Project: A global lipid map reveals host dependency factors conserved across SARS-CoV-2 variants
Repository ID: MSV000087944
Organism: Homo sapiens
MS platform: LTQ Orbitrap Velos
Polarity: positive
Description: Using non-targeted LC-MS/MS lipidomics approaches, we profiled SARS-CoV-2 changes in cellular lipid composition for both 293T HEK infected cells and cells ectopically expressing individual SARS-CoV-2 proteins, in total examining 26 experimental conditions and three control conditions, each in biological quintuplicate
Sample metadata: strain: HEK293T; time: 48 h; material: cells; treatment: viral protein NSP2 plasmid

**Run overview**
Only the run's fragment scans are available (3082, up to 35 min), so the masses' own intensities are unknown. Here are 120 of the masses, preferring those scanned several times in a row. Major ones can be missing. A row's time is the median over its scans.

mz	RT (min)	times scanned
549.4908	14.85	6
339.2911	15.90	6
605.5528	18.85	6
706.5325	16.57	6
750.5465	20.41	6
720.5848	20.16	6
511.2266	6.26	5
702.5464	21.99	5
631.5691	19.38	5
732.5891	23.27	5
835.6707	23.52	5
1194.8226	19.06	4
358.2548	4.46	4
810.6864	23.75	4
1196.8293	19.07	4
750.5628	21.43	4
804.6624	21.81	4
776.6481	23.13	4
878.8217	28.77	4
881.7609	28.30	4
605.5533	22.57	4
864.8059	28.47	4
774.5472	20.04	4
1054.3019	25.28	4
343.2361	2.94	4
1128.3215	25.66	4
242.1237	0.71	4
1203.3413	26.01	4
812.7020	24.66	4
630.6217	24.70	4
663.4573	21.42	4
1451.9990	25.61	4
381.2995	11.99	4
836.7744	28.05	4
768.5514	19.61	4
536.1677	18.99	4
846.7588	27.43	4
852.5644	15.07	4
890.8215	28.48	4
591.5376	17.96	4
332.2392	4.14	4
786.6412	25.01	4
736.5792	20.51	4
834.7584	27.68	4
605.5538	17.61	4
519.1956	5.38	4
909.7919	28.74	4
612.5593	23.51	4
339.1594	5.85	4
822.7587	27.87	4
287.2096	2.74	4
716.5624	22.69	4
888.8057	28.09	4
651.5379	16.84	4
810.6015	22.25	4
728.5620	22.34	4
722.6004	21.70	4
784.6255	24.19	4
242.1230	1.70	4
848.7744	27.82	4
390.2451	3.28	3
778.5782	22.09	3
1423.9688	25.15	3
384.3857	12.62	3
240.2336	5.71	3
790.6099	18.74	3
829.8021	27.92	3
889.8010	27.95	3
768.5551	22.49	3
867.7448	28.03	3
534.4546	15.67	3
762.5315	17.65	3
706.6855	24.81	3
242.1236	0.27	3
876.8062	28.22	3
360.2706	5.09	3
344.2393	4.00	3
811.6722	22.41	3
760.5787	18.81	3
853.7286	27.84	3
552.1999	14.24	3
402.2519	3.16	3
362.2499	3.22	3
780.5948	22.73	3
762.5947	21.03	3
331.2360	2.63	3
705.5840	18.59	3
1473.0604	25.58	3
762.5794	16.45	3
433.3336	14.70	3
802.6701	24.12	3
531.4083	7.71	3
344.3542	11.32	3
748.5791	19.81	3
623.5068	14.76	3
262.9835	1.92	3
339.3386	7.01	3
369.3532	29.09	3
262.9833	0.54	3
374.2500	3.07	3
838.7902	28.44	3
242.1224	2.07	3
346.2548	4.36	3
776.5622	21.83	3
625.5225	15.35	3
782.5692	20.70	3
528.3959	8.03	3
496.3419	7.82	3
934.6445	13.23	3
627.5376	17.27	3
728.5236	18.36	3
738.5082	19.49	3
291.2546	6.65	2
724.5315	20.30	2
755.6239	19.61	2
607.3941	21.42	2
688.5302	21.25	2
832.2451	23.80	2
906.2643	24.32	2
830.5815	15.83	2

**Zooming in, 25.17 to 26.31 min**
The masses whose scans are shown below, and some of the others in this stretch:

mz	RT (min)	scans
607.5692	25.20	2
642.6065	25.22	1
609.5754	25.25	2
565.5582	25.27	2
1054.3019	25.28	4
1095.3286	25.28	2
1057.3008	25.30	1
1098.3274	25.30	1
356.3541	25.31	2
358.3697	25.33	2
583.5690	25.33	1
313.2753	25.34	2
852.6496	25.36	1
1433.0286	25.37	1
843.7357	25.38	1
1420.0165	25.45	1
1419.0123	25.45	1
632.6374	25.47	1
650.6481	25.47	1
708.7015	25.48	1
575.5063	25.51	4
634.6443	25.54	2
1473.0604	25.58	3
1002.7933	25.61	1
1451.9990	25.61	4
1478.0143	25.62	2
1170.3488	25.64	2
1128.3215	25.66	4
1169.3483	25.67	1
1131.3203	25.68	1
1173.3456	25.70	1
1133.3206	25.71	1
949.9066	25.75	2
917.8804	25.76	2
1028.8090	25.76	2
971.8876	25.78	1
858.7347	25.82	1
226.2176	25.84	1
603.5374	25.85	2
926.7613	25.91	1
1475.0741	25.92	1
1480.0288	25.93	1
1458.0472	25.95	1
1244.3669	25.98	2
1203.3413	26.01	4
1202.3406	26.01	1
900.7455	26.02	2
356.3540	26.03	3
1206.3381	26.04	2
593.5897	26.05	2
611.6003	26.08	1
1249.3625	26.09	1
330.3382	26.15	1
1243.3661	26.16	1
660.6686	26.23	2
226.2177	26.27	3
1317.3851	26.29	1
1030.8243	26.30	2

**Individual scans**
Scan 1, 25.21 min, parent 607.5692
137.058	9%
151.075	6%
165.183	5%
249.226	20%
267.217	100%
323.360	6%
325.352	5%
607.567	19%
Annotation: Ion formula C39H75O4+; adduct and structure open. A better scan would help confirm this. Much of the strong signal is not assigned to this ion.

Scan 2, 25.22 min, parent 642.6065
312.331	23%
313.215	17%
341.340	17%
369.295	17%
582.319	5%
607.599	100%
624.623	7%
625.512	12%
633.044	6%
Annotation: Ion formula probably C39H80NO5+. Much of the strong signal is not assigned to this ion.

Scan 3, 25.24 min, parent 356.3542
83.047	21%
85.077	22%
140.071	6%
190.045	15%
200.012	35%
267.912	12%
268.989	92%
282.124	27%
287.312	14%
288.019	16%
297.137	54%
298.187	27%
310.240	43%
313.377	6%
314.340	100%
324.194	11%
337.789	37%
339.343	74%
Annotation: Ion formula C22H46NO2+; adduct and structure open. Much of the strong signal is not assigned to this ion.

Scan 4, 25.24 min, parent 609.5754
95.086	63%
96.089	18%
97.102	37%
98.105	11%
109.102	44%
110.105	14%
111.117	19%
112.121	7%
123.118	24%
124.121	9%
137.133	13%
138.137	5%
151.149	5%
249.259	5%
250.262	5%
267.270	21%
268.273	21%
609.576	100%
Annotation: Small ions: 123.118 C9H15+, 111.117 C8H15+, 109.102 C8H13+, 97.102 C7H13+, 95.086 C7H11+. No formula scored well. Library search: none.

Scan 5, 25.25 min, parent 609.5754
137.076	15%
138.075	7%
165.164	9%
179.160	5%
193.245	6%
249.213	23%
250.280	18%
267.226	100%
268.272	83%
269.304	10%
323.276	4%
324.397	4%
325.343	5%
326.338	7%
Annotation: Ion formula probably C39H75O4+. The selected precursor is its M+2 isotope peak.

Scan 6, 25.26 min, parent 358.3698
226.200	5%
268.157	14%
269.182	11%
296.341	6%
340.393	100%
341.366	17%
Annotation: Ion formula probably C22H48NO2+.

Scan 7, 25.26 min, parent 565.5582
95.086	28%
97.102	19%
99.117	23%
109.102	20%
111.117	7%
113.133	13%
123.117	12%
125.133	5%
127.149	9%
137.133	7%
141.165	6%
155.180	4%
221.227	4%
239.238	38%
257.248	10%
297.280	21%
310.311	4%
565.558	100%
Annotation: Small ions: 113.133 C8H17+, 109.102 C8H13+, 99.117 C7H15+, 97.102 C7H13+, 95.086 C7H11+. Candidate ion formulas, none certain: C37H73O3+, score 0.90. The first would be C37H72O3 as [M+H]+. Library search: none.

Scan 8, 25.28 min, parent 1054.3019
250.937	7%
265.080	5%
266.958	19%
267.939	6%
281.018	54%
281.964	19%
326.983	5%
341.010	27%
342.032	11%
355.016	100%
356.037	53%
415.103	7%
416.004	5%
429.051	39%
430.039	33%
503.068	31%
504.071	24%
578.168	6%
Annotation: Reads as siloxane background ion. A better scan would help confirm this.

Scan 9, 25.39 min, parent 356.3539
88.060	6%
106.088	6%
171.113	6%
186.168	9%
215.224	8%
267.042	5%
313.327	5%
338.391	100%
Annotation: Ion formula C22H46NO2+; adduct and structure open. Much of the strong signal is not assigned to this ion.

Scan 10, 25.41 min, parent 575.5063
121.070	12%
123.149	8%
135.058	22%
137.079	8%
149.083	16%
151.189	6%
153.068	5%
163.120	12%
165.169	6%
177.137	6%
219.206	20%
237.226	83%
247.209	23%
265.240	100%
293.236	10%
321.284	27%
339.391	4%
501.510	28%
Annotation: Ion formula probably C37H67O4+. A better scan would help confirm this. Much of the strong signal is not assigned to this ion.

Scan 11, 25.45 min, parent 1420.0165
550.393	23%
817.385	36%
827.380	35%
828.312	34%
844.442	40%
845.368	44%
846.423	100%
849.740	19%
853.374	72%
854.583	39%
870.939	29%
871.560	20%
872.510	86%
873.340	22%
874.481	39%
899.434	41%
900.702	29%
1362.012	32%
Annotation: Ion formula probably C77H146NO17P2+. The selected precursor is its M+1 isotope peak.

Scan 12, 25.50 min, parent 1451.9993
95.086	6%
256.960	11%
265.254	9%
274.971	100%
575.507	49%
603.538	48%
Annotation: Likely formula C79H146O17P2 ([M+Na]+, ion C79H146NaO17P2+). Likely class: Glycerophospholipids.

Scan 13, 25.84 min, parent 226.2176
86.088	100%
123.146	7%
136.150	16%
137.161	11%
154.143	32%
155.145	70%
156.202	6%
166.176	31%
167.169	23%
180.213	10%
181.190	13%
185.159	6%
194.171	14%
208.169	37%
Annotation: Ion formula probably C14H28NO+. A better scan would help confirm this. Much of the strong signal is not assigned to this ion.

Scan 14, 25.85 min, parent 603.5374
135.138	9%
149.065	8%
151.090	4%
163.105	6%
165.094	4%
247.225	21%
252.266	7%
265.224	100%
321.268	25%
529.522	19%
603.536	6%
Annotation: Ion formula probably C39H71O4+. A better scan would help confirm this. Much of the strong signal is not assigned to this ion.

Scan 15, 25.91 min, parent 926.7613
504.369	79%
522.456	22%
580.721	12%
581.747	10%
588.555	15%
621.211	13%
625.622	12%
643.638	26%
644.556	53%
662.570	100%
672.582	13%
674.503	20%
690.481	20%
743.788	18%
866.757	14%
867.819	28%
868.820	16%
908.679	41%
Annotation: Ion formula probably C54H105NO8P+. This ion alone may not settle the call.

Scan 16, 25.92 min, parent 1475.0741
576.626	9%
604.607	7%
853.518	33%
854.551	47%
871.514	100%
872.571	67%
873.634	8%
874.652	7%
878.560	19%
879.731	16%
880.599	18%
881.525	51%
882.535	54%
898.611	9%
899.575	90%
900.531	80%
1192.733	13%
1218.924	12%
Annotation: Ion formula probably C81H154NO17P2+. A better scan would help confirm this. Much of the strong signal is not assigned to this ion.

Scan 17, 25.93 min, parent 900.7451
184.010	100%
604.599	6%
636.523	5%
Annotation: Ion formula probably C52H103NO8P+. A better scan would help confirm this.

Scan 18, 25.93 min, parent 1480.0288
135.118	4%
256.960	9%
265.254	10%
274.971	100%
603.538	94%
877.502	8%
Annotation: Likely formula C81H150O17P2 ([M+Na]+, ion C81H150NaO17P2+). Likely class: Glycerophospholipids.

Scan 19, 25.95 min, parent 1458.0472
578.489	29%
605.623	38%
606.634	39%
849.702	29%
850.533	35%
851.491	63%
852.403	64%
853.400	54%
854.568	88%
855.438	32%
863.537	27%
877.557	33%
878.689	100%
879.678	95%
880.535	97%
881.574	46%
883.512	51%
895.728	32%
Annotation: Elutes with scan 18, and together they fit one molecule, C81H150O17P2, as [M+Na]+ there and [M+H]+ here. So this ion is probably C81H151O17P2+.

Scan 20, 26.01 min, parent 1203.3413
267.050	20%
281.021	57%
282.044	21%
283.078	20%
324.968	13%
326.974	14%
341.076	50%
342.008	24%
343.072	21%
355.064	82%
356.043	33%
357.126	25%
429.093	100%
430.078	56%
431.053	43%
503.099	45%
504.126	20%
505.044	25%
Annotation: Reads as siloxane background ion. A better scan would help confirm this.

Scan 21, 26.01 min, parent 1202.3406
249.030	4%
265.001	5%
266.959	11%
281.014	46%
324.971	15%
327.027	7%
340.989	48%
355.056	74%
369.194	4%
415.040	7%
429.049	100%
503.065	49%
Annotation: Reads as siloxane background ion. A better scan would help confirm this.

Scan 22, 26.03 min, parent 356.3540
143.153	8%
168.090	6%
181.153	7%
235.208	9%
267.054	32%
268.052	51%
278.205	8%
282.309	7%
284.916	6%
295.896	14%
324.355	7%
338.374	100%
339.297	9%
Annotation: Ion formula probably C22H46NO2+. Much of the strong signal is not assigned to this ion.

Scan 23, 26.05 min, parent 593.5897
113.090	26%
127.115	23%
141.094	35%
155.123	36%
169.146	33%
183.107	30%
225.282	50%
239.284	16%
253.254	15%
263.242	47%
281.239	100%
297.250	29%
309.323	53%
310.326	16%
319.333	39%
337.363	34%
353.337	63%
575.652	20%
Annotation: Ion formula probably C39H77O3+. This ion alone may not settle the call. Much of the strong signal is not assigned to this ion.

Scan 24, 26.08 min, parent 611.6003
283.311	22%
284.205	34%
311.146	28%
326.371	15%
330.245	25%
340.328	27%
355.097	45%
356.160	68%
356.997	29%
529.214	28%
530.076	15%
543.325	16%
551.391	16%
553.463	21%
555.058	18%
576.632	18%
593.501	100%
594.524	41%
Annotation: Ion formula probably C39H79O4+. A better scan would help confirm this. Much of the strong signal is not assigned to this ion.

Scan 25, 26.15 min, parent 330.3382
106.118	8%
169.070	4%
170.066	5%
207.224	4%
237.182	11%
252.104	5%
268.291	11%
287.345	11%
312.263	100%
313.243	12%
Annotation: Ion formula probably C20H44NO2+. Much of the strong signal is not assigned to this ion.

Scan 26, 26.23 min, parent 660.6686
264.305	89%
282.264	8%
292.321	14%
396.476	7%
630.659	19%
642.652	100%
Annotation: Losses from the precursor: CH2O to 630.659. Ion formula probably C44H86NO2+.

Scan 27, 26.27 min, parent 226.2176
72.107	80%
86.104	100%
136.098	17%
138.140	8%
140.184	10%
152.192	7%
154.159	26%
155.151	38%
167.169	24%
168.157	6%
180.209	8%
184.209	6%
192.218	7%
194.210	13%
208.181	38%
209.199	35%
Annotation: Ion formula probably C14H28NO+. A better scan would help confirm this. Much of the strong signal is not assigned to this ion.

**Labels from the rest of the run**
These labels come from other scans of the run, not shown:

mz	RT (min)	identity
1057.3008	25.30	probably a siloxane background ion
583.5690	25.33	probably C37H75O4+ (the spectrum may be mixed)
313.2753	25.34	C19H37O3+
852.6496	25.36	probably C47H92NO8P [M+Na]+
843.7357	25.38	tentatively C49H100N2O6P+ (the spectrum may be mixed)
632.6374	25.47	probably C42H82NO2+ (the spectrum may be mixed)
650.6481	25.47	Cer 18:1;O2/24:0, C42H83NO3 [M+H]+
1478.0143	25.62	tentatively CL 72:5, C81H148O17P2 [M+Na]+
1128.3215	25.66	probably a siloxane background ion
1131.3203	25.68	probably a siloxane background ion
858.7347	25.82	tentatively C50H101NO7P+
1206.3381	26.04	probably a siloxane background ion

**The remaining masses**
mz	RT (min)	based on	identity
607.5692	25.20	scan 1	probably C39H75O4+ (the spectrum may be mixed)
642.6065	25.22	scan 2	tentatively C39H80NO5+ (the spectrum may be mixed)
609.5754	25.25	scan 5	perhaps an isotope peak of C39H75O4+
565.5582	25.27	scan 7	no label
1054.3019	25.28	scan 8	probably a siloxane background ion
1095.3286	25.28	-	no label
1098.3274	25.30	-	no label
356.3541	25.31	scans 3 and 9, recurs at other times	probably C22H46NO2+ (the spectrum may be mixed) (perhaps background, or a peak's tail)
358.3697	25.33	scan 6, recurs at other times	tentatively C22H48NO2+ (perhaps background, or a peak's tail)
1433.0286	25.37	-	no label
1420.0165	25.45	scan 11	perhaps an isotope peak of C77H146NO17P2+
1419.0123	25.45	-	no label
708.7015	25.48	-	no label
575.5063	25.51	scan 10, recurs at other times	tentatively C37H67O4+ (the spectrum may be mixed) (perhaps background, or a peak's tail)
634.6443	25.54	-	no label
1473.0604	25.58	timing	probably [M+NH4]+ of the molecule that gives 1478.0143 (tentatively CL 72:5)
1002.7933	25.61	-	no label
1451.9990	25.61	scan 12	probably C79H146O17P2 [M+Na]+
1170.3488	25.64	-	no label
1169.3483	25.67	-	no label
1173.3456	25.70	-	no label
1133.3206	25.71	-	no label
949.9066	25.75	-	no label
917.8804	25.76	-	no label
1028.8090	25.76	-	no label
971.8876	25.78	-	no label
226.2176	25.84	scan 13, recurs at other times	tentatively C14H28NO+ (the spectrum may be mixed) (perhaps background, or a peak's tail)
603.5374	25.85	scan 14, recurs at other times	tentatively C39H71O4+ (the spectrum may be mixed) (perhaps background, or a peak's tail)
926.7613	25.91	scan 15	tentatively C54H105NO8P+
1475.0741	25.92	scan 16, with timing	probably [M+NH4]+ of the molecule that gives 1480.0288 (C81H150O17P2)
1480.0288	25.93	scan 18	probably C81H150O17P2 [M+Na]+
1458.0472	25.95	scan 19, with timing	probably [M+H]+ of the molecule that gives 1480.0288 (C81H150O17P2)
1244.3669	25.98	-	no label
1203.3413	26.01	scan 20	probably a siloxane background ion
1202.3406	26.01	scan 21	probably a siloxane background ion
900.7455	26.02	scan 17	tentatively C52H103NO8P+
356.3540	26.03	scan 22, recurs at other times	tentatively C22H46NO2+ (the spectrum may be mixed) (perhaps background, or a peak's tail)
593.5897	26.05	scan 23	tentatively C39H77O3+ (the spectrum may be mixed)
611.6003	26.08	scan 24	tentatively C39H79O4+ (the spectrum may be mixed)
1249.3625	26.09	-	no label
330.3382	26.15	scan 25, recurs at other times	tentatively C20H44NO2+ (the spectrum may be mixed) (perhaps background, or a peak's tail)
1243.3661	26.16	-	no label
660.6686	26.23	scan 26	tentatively C44H86NO2+
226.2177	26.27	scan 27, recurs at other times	tentatively C14H28NO+ (the spectrum may be mixed) (perhaps background, or a peak's tail)
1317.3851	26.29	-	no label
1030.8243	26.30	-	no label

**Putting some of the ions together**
- At 25.62 min, 2 masses probably come from one molecule, tentatively CL 72:5 (C81H148O17P2): 1478.0143 [M+Na]+ and 1473.0604 [M+NH4]+.
- At 25.93 min, 3 masses probably come from one molecule, C81H150O17P2: 1480.0288 [M+Na]+, 1458.0472 [M+H]+ and 1475.0741 [M+NH4]+.